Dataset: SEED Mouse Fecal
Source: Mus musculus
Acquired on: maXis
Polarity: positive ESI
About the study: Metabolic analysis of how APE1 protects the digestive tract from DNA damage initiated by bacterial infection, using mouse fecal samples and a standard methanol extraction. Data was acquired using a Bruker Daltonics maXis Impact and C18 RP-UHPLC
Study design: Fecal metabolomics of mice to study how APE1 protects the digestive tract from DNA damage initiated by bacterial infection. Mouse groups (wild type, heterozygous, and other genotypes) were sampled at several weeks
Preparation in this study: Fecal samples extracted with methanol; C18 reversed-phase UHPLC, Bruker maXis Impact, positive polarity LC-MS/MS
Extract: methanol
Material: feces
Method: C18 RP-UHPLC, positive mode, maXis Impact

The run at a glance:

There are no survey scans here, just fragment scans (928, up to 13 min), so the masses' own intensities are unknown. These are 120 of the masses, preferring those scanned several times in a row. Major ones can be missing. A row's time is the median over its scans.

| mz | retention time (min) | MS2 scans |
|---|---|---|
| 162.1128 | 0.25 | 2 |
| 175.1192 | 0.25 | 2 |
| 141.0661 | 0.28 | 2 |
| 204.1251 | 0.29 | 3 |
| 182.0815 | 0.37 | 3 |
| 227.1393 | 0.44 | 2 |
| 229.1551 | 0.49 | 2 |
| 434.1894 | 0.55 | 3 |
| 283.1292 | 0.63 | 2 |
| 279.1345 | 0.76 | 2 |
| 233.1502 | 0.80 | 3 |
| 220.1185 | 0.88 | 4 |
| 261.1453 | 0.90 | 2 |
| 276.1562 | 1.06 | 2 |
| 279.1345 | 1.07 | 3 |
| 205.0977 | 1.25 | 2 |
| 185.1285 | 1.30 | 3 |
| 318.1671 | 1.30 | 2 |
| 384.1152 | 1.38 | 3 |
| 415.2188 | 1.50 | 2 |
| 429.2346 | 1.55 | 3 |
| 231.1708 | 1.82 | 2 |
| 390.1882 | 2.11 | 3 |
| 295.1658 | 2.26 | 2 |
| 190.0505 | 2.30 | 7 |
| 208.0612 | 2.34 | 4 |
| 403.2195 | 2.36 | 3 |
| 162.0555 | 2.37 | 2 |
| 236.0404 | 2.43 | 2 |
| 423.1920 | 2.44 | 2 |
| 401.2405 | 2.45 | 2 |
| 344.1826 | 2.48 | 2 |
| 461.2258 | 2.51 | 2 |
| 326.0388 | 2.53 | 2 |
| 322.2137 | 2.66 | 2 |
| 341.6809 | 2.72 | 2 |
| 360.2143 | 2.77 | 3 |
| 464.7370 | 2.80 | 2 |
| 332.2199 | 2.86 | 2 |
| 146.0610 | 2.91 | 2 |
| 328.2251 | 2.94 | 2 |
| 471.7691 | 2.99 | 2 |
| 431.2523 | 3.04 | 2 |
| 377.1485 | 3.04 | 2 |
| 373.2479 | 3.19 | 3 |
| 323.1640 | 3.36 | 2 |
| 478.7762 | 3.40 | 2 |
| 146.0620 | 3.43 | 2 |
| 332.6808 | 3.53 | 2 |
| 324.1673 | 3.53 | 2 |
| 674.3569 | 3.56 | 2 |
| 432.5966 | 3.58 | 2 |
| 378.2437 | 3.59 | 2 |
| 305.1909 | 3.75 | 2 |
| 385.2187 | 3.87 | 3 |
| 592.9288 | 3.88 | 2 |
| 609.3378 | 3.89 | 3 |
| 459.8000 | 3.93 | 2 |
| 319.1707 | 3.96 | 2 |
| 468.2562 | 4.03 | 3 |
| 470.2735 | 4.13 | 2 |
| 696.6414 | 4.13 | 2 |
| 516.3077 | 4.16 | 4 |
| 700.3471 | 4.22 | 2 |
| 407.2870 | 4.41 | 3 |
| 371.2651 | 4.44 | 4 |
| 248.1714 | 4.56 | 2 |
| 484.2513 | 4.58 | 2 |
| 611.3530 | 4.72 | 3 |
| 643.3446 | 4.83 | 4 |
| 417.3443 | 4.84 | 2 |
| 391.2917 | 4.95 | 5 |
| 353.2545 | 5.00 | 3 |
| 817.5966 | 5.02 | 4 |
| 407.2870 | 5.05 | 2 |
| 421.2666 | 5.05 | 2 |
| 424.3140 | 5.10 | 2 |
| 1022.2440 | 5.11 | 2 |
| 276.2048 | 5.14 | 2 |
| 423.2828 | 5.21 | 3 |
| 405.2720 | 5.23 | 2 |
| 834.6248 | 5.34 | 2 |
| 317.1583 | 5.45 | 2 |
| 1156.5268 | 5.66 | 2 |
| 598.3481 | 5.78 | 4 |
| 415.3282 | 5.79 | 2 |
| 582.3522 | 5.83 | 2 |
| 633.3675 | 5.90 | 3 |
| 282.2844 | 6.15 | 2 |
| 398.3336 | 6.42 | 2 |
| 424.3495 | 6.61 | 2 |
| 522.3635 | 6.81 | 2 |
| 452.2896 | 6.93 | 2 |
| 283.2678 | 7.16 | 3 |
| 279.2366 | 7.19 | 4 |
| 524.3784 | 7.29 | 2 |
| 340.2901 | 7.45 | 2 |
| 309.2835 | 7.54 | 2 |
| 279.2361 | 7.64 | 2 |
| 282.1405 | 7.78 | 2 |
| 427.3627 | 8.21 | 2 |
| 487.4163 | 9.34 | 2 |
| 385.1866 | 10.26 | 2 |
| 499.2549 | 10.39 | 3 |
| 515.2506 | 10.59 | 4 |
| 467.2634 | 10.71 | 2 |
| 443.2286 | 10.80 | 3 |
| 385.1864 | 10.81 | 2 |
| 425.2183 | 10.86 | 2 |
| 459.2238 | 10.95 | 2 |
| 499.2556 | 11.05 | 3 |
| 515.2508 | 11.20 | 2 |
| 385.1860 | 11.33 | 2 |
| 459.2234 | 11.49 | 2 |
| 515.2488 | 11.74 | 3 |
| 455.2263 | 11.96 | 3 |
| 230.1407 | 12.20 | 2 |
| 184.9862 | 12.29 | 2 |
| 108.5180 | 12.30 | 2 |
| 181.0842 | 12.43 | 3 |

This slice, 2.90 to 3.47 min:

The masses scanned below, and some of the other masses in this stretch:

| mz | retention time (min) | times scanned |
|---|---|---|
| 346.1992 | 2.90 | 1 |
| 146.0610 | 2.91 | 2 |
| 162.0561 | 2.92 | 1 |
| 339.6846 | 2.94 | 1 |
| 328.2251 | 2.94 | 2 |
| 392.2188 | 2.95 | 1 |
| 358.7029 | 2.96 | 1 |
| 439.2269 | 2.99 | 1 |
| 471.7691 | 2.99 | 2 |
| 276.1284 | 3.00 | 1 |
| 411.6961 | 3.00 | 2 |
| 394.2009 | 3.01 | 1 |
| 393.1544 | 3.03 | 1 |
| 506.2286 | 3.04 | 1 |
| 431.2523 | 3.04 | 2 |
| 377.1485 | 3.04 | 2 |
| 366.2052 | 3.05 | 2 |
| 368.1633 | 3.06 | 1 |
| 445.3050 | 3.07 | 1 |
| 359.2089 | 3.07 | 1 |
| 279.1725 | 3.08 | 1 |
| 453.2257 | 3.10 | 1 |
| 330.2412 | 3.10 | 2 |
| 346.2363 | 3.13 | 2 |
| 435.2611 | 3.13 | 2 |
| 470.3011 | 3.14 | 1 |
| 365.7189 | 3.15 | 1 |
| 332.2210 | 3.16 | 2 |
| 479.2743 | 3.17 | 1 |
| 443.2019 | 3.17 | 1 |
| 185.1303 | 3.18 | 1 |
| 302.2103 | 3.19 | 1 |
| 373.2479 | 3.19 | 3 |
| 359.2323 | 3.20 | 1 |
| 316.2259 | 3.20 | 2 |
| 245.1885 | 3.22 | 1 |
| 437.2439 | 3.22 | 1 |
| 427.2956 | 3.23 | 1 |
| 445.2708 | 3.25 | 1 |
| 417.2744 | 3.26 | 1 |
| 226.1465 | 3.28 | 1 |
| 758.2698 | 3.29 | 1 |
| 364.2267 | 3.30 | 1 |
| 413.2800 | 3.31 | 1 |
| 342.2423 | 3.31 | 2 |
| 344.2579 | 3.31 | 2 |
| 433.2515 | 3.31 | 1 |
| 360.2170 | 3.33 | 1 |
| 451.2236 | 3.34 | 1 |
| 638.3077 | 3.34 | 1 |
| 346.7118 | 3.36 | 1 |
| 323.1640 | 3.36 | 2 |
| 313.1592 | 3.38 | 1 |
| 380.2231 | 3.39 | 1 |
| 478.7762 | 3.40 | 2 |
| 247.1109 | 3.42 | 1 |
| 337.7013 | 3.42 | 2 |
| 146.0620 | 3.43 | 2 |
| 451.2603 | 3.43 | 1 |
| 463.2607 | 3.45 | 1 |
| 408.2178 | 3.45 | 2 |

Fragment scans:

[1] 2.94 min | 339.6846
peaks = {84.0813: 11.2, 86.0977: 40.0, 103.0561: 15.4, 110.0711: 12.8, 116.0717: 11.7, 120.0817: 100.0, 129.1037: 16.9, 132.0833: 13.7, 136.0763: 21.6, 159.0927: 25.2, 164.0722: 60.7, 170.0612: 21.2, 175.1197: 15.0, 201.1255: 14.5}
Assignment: Fragments with one fitting formula: 116.0717 C5H10NO2+, 86.0977 C5H12N+, 84.0813 C5H10N+.

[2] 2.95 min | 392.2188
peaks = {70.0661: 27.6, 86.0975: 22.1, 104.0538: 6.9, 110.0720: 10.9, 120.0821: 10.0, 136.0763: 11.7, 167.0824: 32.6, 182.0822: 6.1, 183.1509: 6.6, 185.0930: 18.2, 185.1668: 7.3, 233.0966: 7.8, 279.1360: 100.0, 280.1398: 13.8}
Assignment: Tentatively Ile-Pro-Tyr, CCC(C)C(N)C(=O)N1CCCC1C(=O)NC(Cc1ccc(O)cc1)C(=O)O or a related isomer (C20H29N3O5, [M+H]+). Estimated probability 0.51.
Peaks: 233.0966 C17H13O+; 185.1668 C10H21N2O+; 185.0930 C8H13N2O3+; 183.1509 C10H19N2O+; 182.0822 C9H12NO3+; 167.0824 C8H11N2O2+; 136.0763 C8H10NO+; 120.0821 C8H10N+; 110.0720 C5H8N3+; 86.0975 C5H12N+; 70.0661 C4H8N+

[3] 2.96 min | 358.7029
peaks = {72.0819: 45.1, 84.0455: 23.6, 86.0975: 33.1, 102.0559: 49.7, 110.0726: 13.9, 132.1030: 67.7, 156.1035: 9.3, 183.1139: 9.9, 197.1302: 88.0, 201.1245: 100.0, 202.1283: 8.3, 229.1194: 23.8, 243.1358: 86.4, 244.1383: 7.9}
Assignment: Fragments with one fitting formula: 102.0559 C4H8NO2+, 86.0975 C5H12N+, 84.0455 C4H6NO+, 72.0819 C4H10N+.

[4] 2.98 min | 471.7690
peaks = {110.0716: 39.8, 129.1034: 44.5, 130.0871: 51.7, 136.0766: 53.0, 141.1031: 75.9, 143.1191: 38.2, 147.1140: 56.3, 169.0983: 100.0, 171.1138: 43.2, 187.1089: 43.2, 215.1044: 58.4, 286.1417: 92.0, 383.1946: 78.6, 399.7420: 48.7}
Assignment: No confident match or formula.

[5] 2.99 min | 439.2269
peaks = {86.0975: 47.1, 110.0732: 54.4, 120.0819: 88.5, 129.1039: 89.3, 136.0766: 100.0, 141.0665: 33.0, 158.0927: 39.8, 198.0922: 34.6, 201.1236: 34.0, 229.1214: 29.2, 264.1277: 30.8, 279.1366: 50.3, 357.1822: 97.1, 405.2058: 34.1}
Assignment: Fragments with one fitting formula: 86.0975 C5H12N+.

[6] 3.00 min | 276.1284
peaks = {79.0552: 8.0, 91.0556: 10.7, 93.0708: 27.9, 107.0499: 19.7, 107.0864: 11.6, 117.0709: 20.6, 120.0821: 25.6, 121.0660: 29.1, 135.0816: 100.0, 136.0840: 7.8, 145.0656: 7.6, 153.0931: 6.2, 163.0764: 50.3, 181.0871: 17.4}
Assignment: Best ion formula, uncertain: C12H22NO4S+. Estimated probability 0.66.
Peaks: 181.0871 C10H13O3+; 163.0764 C10H11O2+; 153.0931 C9H13O2+; 145.0656 C10H9O+; 135.0816 C9H11O+; 121.0660 C8H9O+; 117.0709 C9H9+; 107.0864 C8H11+; 107.0499 C7H7O+; 93.0708 C7H9+; 91.0556 C7H7+; 79.0552 C6H7+

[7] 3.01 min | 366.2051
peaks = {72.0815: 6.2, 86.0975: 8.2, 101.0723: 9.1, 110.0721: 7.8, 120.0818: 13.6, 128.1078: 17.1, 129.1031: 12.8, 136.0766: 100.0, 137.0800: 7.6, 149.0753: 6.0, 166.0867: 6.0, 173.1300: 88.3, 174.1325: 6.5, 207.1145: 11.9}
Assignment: Ion C18H28N3O5+, likely [M+H]+ of C18H27N3O5; structure open. Estimated probability 0.98.
Ranked candidates for C18H27N3O5 [M+H]+: Ala-Tyr-Leu, CC(C)CC(NC(=O)C(Cc1ccc(O)cc1)NC(=O)C(C)N)C(=O)O, p=0.05; Ala-Tyr-Ile, CCC(C)C(NC(=O)C(Cc1ccc(O)cc1)NC(=O)C(C)N)C(=O)O, p=0.04; Tyr-Ala-Leu, CC(C)CC(NC(=O)C(C)NC(=O)C(N)Cc1ccc(O)cc1)C(=O)O, p=0.04; something else, p=0.87
Peaks: 207.1145 C11H15N2O2+; 173.1300 C8H17N2O2+; 166.0867 C9H12NO2+; 136.0766 C8H10NO+; 129.1031 C6H13N2O+; 128.1078 C7H14NO+; 120.0818 C8H10N+; 110.0721 C5H8N3+; 101.0723 C4H9N2O+; 86.0975 C5H12N+; 72.0815 C4H10N+

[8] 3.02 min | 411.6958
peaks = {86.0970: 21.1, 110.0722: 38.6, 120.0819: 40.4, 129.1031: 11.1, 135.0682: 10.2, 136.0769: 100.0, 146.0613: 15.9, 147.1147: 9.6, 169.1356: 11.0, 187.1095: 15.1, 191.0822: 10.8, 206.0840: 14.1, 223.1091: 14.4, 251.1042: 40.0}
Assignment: Fragments with one fitting formula: 86.0970 C5H12N+.

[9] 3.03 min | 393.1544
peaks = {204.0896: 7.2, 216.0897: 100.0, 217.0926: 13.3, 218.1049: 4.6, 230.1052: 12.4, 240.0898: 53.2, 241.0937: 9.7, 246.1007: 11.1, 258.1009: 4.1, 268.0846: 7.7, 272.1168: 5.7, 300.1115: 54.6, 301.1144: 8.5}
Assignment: Tentatively COC(=O)NC(C(=O)OC)C(O)Cc1c(C)nc2n(C)c3nc[nH]c3c(=O)n12 (C16H20N6O6, [M+H]+). Estimated probability 0.66. Class: Carboxylic acids and derivatives.
Ranked candidates for C16H20N6O6 [M+H]+: COC(=O)NC(C(=O)OC)C(O)Cc1c(C)nc2n(C)c3nc[nH]c3c(=O)n12, p=0.66; COC(=O)NC(CC(O)c1c(C)nc2n(C)c3nc[nH]c3c(=O)n12)C(=O)OC (in silico), p=0.03; something else, p=0.31
Peaks: 300.1115 C14H14N5O3+ (loss of C2H7NO3)

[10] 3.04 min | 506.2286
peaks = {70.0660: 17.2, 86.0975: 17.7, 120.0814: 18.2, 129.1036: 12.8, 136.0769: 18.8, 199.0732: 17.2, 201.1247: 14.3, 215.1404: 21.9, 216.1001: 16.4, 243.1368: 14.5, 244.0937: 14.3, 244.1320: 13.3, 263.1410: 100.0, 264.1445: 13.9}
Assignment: Fragments with one fitting formula: 86.0975 C5H12N+, 70.0660 C4H8N+.

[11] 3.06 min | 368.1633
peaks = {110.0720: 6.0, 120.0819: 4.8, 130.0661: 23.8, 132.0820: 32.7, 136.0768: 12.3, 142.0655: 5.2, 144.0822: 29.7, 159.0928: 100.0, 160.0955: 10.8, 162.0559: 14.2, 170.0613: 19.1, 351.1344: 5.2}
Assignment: Tentatively Tryptophyltyrosine, NC(Cc1c[nH]c2ccccc12)C(=O)NC(Cc1ccc(O)cc1)C(=O)O or a related isomer (C20H21N3O4, [M+H]+). Estimated probability 0.70.
Peaks: 351.1344 C20H19N2O4+ (loss of NH3); 170.0613 C11H8NO+; 162.0559 C9H8NO2+; 159.0928 C10H11N2+; 144.0822 C10H10N+; 142.0655 C10H8N+; 136.0768 C8H10NO+; 132.0820 C9H10N+; 130.0661 C9H8N+; 120.0819 C8H10N+; 110.0720 C5H8N3+

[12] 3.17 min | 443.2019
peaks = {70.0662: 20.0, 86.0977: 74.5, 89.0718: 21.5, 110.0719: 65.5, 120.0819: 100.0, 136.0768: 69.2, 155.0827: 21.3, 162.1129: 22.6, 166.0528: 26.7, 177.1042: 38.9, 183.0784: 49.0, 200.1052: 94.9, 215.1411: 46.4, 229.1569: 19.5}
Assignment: Fragments with one fitting formula: 89.0718 C3H9N2O+, 86.0977 C5H12N+, 70.0662 C4H8N+. Tentative formulas, best first: C24H31N2O4S+, score 0.11.

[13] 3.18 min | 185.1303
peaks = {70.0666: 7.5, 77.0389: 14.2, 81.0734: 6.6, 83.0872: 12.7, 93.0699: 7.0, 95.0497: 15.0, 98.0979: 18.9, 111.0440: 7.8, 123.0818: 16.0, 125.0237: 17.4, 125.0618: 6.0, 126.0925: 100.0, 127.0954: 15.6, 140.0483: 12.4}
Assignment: Best ion formula, uncertain: C9H17N2O2+. Estimated probability 0.56.
Ranked candidates for C9H16N2O2 [M+H]+: N-methyl-2-(2-oxopyrrolidin-1-yl)butanamide, CCC(C(=O)NC)N1CCCC1=O, p=0.28; N-[3-(2-oxopyrrolidin-1-yl)propyl]acetamide, CC(=O)NCCCN1CCCC1=O, p=0.08; something else, p=0.64
Peaks: 126.0925 C7H12NO+ (loss of C2H5NO); 125.0618 C7H9O2+ (loss of C2H8N2); 123.0818 C8H11O+ (loss of CH6N2O); 111.0440 C6H7O2+ (loss of C3H10N2); 98.0979 C6H12N+ (loss of C3H5NO2); 95.0497 C6H7O+ (loss of C3H10N2O); 93.0699 C7H9+ (loss of C2H8N2O2); 83.0872 C6H11+; 77.0389 C6H5+; 70.0666 C4H8N+

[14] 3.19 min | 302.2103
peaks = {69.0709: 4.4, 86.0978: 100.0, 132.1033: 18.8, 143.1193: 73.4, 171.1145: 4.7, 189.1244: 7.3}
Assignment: Ion C14H28N3O4+, likely [M+H]+ of C14H27N3O4; structure open. This scan alone may not settle the call. Estimated probability 0.90.
Peaks: 189.1244 C8H17N2O3+; 171.1145 C8H15N2O2+; 143.1193 C7H15N2O+; 132.1033 C6H14NO2+; 86.0978 C5H12N+; 69.0709 C5H9+

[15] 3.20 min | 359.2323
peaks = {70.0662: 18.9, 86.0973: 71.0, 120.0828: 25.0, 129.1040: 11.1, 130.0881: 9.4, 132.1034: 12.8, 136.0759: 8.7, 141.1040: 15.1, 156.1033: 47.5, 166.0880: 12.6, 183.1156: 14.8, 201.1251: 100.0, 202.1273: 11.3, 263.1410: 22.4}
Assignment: Tentatively Asn-Leu-Ile, CCC(C)C(NC(=O)C(CC(C)C)NC(=O)C(N)CC(N)=O)C(=O)O or a related isomer (C16H30N4O5, [M+H]+). This scan alone may not settle the call. Estimated probability 0.51.
Peaks: 263.1410 C14H19N2O3+; 201.1251 C9H17N2O3+; 166.0880 C9H12NO2+; 156.1033 C8H14NO2+; 141.1040 C7H13N2O+; 136.0759 C8H10NO+; 132.1034 C6H14NO2+; 130.0881 C6H12NO2+; 129.1040 C6H13N2O+; 120.0828 C8H10N+; 86.0973 C5H12N+; 70.0662 C4H8N+

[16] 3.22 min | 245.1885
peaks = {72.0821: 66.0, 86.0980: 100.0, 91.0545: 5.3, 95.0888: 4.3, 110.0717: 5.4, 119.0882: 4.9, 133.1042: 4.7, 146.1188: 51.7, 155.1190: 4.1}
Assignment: Best ion formula, uncertain: C12H25N2O3+. This scan alone may not settle the call. Estimated probability 0.68.
Peaks: 155.1190 C8H15N2O+ (loss of C4H10O2); 146.1188 C7H16NO2+ (loss of C5H9NO); 91.0545 C7H7+; 86.0980 C5H12N+; 72.0821 C4H10N+

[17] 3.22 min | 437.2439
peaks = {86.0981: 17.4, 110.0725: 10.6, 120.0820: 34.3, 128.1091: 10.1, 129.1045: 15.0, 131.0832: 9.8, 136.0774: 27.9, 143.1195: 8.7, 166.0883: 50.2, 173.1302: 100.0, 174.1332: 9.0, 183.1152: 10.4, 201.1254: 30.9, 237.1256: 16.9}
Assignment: Fragments with one fitting formula: 129.1045 C6H13N2O+, 86.0981 C5H12N+. Tentative formulas, best first: C26H33N2O4+, score 0.28.

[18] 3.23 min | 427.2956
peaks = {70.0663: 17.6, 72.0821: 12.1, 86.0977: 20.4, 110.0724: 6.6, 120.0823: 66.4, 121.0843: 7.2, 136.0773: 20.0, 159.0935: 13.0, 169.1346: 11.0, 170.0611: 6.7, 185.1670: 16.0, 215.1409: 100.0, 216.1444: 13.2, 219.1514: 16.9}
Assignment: Best ion formula, uncertain: C21H39N4O5+. Estimated probability 0.65.
Ranked candidates for C21H38N4O5 [M+H]+: CC(C)CC(NC(=O)C(N)C(C)C)C(=O)N1CCCC1C(=O)NC(C(=O)O)C(C)C, p=0.06; CCC(C)C(N)C(=O)NC(C(=O)N1CCCC1C(=O)NC(C(=O)O)C(C)C)C(C)C (in silico), p=0.04; CC(C)CC(N)C(=O)NC(C(=O)N1CCCC1C(=O)NC(C(=O)O)C(C)C)C(C)C (in silico), p=0.04; CCC(C)C(NC(=O)C(N)C(C)C)C(=O)N1CCCC1C(=O)NC(C(=O)O)C(C)C (in silico), p=0.03; something else, p=0.83
Peaks: 219.1514 C13H19N2O+; 215.1409 C10H19N2O3+; 185.1670 C10H21N2O+; 170.0611 C11H8NO+; 169.1346 C9H17N2O+; 159.0935 C10H11N2+; 136.0773 C8H10NO+; 120.0823 C8H10N+; 110.0724 C5H8N3+; 86.0977 C5H12N+; 72.0821 C4H10N+; 70.0663 C4H8N+

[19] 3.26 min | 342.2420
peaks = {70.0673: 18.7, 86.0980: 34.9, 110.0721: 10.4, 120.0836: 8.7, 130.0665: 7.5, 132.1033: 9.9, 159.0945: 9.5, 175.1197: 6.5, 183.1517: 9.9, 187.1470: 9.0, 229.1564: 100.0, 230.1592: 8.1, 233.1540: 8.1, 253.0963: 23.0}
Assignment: Tentatively diprotin A, CCC(C)C(N)C(=O)N1CCCC1C(=O)NC(C(=O)O)C(C)CC or a related isomer (C17H31N3O4, [M+H]+). Estimated probability 0.61. Class: Carboxylic acids and derivatives.
Ranked candidates for C17H31N3O4 [M+H]+: diprotin A, CCC(C)C(N)C(=O)N1CCCC1C(=O)NC(C(=O)O)C(C)CC, p=0.37; Ile-Ile-Pro, CCC(C)C(N)C(=O)NC(C(=O)N1CCCC1C(=O)O)C(C)CC, p=0.06; Ile-Leu-Pro, CCC(C)C(N)C(=O)NC(CC(C)C)C(=O)N1CCCC1C(=O)O, p=0.05; Ile-Pro-Leu, CCC(C)C(N)C(=O)N1CCCC1C(=O)NC(CC(C)C)C(=O)O, p=0.04; something else, p=0.48
Peaks: 233.1540 C15H21O2+; 229.1564 C11H21N2O3+; 183.1517 C10H19N2O+; 132.1033 C6H14NO2+; 130.0665 C9H8N+; 110.0721 C5H8N3+; 86.0980 C5H12N+; 70.0673 C4H8N+

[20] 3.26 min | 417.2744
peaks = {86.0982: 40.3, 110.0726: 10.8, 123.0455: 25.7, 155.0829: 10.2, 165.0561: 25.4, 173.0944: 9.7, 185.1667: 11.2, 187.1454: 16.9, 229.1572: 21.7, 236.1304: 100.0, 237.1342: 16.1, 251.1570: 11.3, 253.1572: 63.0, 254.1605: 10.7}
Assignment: Fragments with one fitting formula: 86.0982 C5H12N+. Tentative formulas, best first: C24H37N2O4+, score 0.13.

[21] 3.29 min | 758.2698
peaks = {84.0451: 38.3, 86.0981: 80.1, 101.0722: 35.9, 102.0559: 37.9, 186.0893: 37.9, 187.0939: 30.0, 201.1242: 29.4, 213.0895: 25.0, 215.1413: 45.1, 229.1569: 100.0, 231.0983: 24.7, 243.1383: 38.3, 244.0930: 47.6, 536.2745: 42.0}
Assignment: Fragments with one fitting formula: 102.0559 C4H8NO2+, 101.0722 C4H9N2O+, 86.0981 C5H12N+.

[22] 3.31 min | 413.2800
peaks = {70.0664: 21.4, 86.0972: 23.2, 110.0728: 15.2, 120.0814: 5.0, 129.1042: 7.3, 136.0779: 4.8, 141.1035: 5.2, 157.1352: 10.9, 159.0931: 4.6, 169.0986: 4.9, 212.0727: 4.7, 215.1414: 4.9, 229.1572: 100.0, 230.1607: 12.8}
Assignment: Ion C20H37N4O5+, likely [M+H]+ of C20H36N4O5; structure open. Estimated probability 0.93. Class: Polypeptides.
Peaks: 229.1572 C11H21N2O3+; 215.1414 C10H19N2O3+; 212.0727 C13H10NO2+; 169.0986 C8H13N2O2+; 159.0931 C10H11N2+; 157.1352 C8H17N2O+; 141.1035 C7H13N2O+; 136.0779 C8H10NO+; 129.1042 C6H13N2O+; 120.0814 C8H10N+; 110.0728 C5H8N3+; 86.0972 C5H12N+; 70.0664 C4H8N+

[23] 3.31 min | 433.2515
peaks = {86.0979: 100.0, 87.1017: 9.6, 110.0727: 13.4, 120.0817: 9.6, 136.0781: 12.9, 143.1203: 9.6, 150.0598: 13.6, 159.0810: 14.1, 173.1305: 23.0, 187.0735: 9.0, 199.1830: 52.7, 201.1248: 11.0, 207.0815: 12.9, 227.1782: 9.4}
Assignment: Ion C19H37N4O5S+, likely [M+H]+ of C19H36N4O5S; structure open. Estimated probability 0.76.
Ranked candidates for C19H36N4O5S [M+H]+: CCC(C)C(N)C(=O)NCC(=O)NC(CC(C)C)C(=O)NC(CCSC)C(=O)O, p=0.07; CCC(C)C(N)C(=O)NC(CC(C)C)C(=O)NCC(=O)NC(CCSC)C(=O)O (in silico), p=0.04; CCC(C)C(N)C(=O)NC(C(=O)NCC(=O)NC(CCSC)C(=O)O)C(C)CC (in silico), p=0.03; something else, p=0.86
Peaks: 201.1248 C9H17N2O3+; 199.1830 C11H23N2O+; 187.0735 C7H11N2O4+; 173.1305 C8H17N2O2+; 159.0810 C11H11O+; 150.0598 C5H12NO2S+; 143.1203 C7H15N2O+; 120.0817 C8H10N+; 110.0727 C5H8N3+; 86.0979 C5H12N+

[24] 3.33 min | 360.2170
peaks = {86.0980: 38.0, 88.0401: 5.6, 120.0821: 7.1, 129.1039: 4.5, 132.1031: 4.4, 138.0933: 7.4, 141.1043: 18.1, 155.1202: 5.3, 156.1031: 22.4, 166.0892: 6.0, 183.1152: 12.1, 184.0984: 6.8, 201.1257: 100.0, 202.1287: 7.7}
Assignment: Tentatively Asp-Leu-Ile, CCC(C)C(NC(=O)C(CC(C)C)NC(=O)C(N)CC(=O)O)C(=O)O or a related isomer (C16H29N3O6, [M+H]+). Estimated probability 0.50.
Peaks: 201.1257 C9H17N2O3+; 184.0984 C9H14NO3+; 183.1152 C9H15N2O2+; 156.1031 C8H14NO2+; 155.1202 C8H15N2O+; 141.1043 C7H13N2O+; 138.0933 C8H12NO+; 132.1031 C6H14NO2+; 129.1039 C6H13N2O+; 120.0821 C8H10N+; 88.0401 C3H6NO2+; 86.0980 C5H12N+

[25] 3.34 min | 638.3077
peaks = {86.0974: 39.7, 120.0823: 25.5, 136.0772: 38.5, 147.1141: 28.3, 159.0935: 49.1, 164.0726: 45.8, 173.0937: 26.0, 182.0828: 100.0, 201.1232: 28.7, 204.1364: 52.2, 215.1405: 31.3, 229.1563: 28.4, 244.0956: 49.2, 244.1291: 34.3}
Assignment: Fragments with one fitting formula: 86.0974 C5H12N+.

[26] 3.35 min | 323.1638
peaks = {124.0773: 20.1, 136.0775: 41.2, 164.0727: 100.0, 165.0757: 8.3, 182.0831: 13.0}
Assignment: Best ion formula, uncertain: C16H23N2O5+. Estimated probability 0.51.
Peaks: 182.0831 C9H12NO3+; 164.0727 C9H10NO2+; 136.0775 C8H10NO+; 124.0773 C7H10NO+

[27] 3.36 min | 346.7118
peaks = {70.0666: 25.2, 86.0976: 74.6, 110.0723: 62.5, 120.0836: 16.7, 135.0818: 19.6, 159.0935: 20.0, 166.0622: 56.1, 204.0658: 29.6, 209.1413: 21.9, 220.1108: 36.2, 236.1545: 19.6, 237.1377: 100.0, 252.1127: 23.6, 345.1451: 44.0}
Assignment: Fragments with one fitting formula: 86.0976 C5H12N+, 70.0666 C4H8N+.

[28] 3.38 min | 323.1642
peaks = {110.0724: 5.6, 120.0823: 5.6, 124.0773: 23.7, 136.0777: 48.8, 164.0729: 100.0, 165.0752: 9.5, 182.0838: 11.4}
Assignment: Best ion formula, uncertain: C16H23N2O5+. Estimated probability 0.51.
Peaks: 182.0838 C9H12NO3+; 164.0729 C9H10NO2+; 136.0777 C8H10NO+; 124.0773 C7H10NO+; 120.0823 C8H10N+

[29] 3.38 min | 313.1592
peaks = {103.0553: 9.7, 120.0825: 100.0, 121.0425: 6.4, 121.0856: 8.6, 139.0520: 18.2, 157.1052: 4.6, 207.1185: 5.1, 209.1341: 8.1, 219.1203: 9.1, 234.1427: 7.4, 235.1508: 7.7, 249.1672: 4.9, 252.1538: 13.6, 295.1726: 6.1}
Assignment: Likely Phe-Phe, NC(Cc1ccccc1)C(=O)NC(Cc1ccccc1)C(=O)O or a close isomer (C18H20N2O3, [M+H]+). This scan alone may not settle the call. Estimated probability 0.75.
Peaks: 219.1203 C17H15+ (loss of CH6N2O3); 209.1341 C16H17+; 207.1185 C16H15+; 139.0520 C6H7N2O2+; 120.0825 C8H10N+; 103.0553 C8H7+

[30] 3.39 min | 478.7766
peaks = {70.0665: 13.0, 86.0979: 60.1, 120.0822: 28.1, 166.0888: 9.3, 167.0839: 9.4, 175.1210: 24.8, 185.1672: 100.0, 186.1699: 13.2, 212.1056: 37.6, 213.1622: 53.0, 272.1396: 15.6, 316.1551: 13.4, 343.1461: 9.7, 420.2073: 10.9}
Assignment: Fragments with one fitting formula: 86.0979 C5H12N+, 70.0665 C4H8N+.

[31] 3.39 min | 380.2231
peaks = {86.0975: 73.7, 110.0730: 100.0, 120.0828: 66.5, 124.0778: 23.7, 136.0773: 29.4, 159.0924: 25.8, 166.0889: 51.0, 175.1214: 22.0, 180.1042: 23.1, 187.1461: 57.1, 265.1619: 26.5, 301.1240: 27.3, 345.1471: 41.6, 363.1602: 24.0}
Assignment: Ion C19H30N3O5+, likely [M+H]+ of C19H29N3O5; structure open. This scan alone may not settle the call. Estimated probability 0.73.
Ranked candidates for C19H29N3O5 [M+H]+: Thr-Leu-Phe, CC(C)CC(NC(=O)C(N)C(C)O)C(=O)NC(Cc1ccccc1)C(=O)O, p=0.19; Thr-Ile-Phe, CCC(C)C(NC(=O)C(N)C(C)O)C(=O)NC(Cc1ccccc1)C(=O)O, p=0.15; Ile-Thr-Phe, CCC(C)C(N)C(=O)NC(C(=O)NC(Cc1ccccc1)C(=O)O)C(C)O, p=0.04; something else, p=0.62
Peaks: 187.1461 C9H19N2O2+; 180.1042 C10H14NO2+; 166.0889 C9H12NO2+; 159.0924 C10H11N2+; 136.0773 C8H10NO+; 124.0778 C7H10NO+; 120.0828 C8H10N+; 86.0975 C5H12N+

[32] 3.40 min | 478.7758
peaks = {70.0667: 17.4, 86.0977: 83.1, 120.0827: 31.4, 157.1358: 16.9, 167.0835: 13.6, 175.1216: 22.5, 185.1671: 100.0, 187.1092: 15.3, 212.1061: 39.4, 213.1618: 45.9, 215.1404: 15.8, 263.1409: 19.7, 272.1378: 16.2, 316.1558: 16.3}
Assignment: Fragments with one fitting formula: 86.0977 C5H12N+, 70.0667 C4H8N+.

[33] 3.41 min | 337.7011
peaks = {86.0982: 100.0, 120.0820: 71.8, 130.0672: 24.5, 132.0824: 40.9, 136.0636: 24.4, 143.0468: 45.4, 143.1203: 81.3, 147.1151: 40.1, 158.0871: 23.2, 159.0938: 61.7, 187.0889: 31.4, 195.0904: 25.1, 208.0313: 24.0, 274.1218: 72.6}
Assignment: Fragments with one fitting formula: 86.0982 C5H12N+.

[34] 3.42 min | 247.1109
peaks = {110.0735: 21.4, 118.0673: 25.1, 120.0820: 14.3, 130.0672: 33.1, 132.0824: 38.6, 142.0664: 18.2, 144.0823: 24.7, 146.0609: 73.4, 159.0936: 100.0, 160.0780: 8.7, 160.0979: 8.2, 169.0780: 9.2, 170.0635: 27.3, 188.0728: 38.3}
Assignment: Likely N-Acetyltryptophan, CC(=O)NC(Cc1c[nH]c2ccccc12)C(=O)O (C13H14N2O3, [M+H]+). Estimated probability 0.81. Class: Carboxylic acids and derivatives.
Ranked candidates for C13H14N2O3 [M+H]+: N-Acetyltryptophan, CC(=O)NC(Cc1c[nH]c2ccccc12)C(=O)O, p=0.81; something else, p=0.19
Peaks: 188.0728 C11H10NO2+ from *C(Cc1c[nH]c2ccccc12)C(=O)O; 169.0780 C11H9N2+ (loss of C2H6O3); 160.0780 C10H10NO+ (loss of C3H5NO2); 159.0936 C10H11N2+ tryptophan immonium; 146.0609 C9H8NO+; 144.0823 C10H10N+; 142.0664 C10H8N+; 132.0824 C9H10N+ from *Cc1c[nH]c2ccccc12; 130.0672 C9H8N+ indolylmethyl (quinolinium); 120.0820 C8H10N+; 118.0673 C8H8N+ from *c1c[nH]c2ccccc12

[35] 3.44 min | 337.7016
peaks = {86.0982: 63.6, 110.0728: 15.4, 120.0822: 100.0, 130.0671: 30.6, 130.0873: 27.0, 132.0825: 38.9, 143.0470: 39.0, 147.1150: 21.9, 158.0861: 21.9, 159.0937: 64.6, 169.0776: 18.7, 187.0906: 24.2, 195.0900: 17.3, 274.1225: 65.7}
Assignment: Fragments with one fitting formula: 86.0982 C5H12N+.

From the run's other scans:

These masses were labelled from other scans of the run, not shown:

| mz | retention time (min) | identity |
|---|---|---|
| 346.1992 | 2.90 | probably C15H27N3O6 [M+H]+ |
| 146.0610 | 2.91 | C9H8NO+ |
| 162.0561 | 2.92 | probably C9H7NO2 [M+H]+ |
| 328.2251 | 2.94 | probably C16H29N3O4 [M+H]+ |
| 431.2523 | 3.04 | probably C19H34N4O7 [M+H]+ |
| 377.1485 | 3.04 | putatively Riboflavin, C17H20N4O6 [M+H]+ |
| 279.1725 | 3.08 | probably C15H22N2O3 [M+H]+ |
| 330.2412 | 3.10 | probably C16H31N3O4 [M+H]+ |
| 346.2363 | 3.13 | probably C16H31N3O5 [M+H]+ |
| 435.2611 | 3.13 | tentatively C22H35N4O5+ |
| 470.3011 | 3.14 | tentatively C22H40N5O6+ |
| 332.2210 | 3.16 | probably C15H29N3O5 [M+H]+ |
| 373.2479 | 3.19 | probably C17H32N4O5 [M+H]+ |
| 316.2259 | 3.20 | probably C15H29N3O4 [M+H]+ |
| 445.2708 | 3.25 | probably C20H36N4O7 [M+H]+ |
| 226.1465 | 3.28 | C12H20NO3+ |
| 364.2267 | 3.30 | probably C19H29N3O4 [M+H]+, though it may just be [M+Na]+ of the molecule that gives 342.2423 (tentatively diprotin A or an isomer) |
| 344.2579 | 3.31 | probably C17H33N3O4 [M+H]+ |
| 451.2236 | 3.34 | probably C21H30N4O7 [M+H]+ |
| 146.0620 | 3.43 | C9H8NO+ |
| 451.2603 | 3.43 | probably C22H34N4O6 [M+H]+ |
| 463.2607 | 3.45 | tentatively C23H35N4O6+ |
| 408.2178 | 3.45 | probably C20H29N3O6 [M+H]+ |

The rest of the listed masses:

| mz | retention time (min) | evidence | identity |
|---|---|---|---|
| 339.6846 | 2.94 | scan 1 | no label |
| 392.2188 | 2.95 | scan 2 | tentatively Ile-Pro-Tyr or an isomer, C20H29N3O5 [M+H]+ |
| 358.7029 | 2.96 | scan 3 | no label |
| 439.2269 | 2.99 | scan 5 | no label |
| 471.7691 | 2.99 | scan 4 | no label |
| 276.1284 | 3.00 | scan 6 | tentatively C12H22NO4S+ |
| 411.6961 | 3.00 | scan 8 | no label |
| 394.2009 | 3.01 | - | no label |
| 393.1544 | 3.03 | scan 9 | tentatively COC(=O)NC(C(=O)OC)C(O)Cc1c(C)nc2n(C)c3nc[nH]c3c(=O)n12, C16H20N6O6 [M+H]+ |
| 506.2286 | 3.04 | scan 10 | no label |
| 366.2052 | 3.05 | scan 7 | probably C18H27N3O5 [M+H]+ |
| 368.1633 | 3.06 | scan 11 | tentatively Tryptophyltyrosine or an isomer, C20H21N3O4 [M+H]+ |
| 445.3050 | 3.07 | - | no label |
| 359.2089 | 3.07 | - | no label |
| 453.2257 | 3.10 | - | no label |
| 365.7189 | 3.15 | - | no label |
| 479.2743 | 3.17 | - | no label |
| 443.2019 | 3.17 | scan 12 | no label |
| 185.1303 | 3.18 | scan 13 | tentatively C9H17N2O2+ |
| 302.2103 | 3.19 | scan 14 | probably C14H27N3O4 [M+H]+ |
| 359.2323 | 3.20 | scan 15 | tentatively Asn-Leu-Ile or an isomer, C16H30N4O5 [M+H]+ |
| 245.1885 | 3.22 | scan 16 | tentatively C12H25N2O3+ |
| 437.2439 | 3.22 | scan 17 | no label |
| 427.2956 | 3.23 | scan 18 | tentatively C21H39N4O5+ |
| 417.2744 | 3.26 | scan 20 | no label |
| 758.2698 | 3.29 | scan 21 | no label |
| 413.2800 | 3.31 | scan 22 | probably C20H36N4O5 [M+H]+ |
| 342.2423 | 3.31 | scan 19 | tentatively diprotin A or an isomer, C17H31N3O4 [M+H]+ |
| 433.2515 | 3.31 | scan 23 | probably C19H36N4O5S [M+H]+ |
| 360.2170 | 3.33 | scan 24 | tentatively Asp-Leu-Ile or an isomer, C16H29N3O6 [M+H]+ |
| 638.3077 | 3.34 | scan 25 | no label |
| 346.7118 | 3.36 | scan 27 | no label |
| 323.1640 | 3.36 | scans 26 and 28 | tentatively C16H23N2O5+ |
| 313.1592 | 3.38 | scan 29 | likely Phe-Phe or an isomer, C18H20N2O3 [M+H]+ |
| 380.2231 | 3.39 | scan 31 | probably C19H29N3O5 [M+H]+ |
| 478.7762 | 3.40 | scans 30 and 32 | no label |
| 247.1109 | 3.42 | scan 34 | likely N-Acetyltryptophan, C13H14N2O3 [M+H]+ |
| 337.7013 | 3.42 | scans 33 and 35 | no label |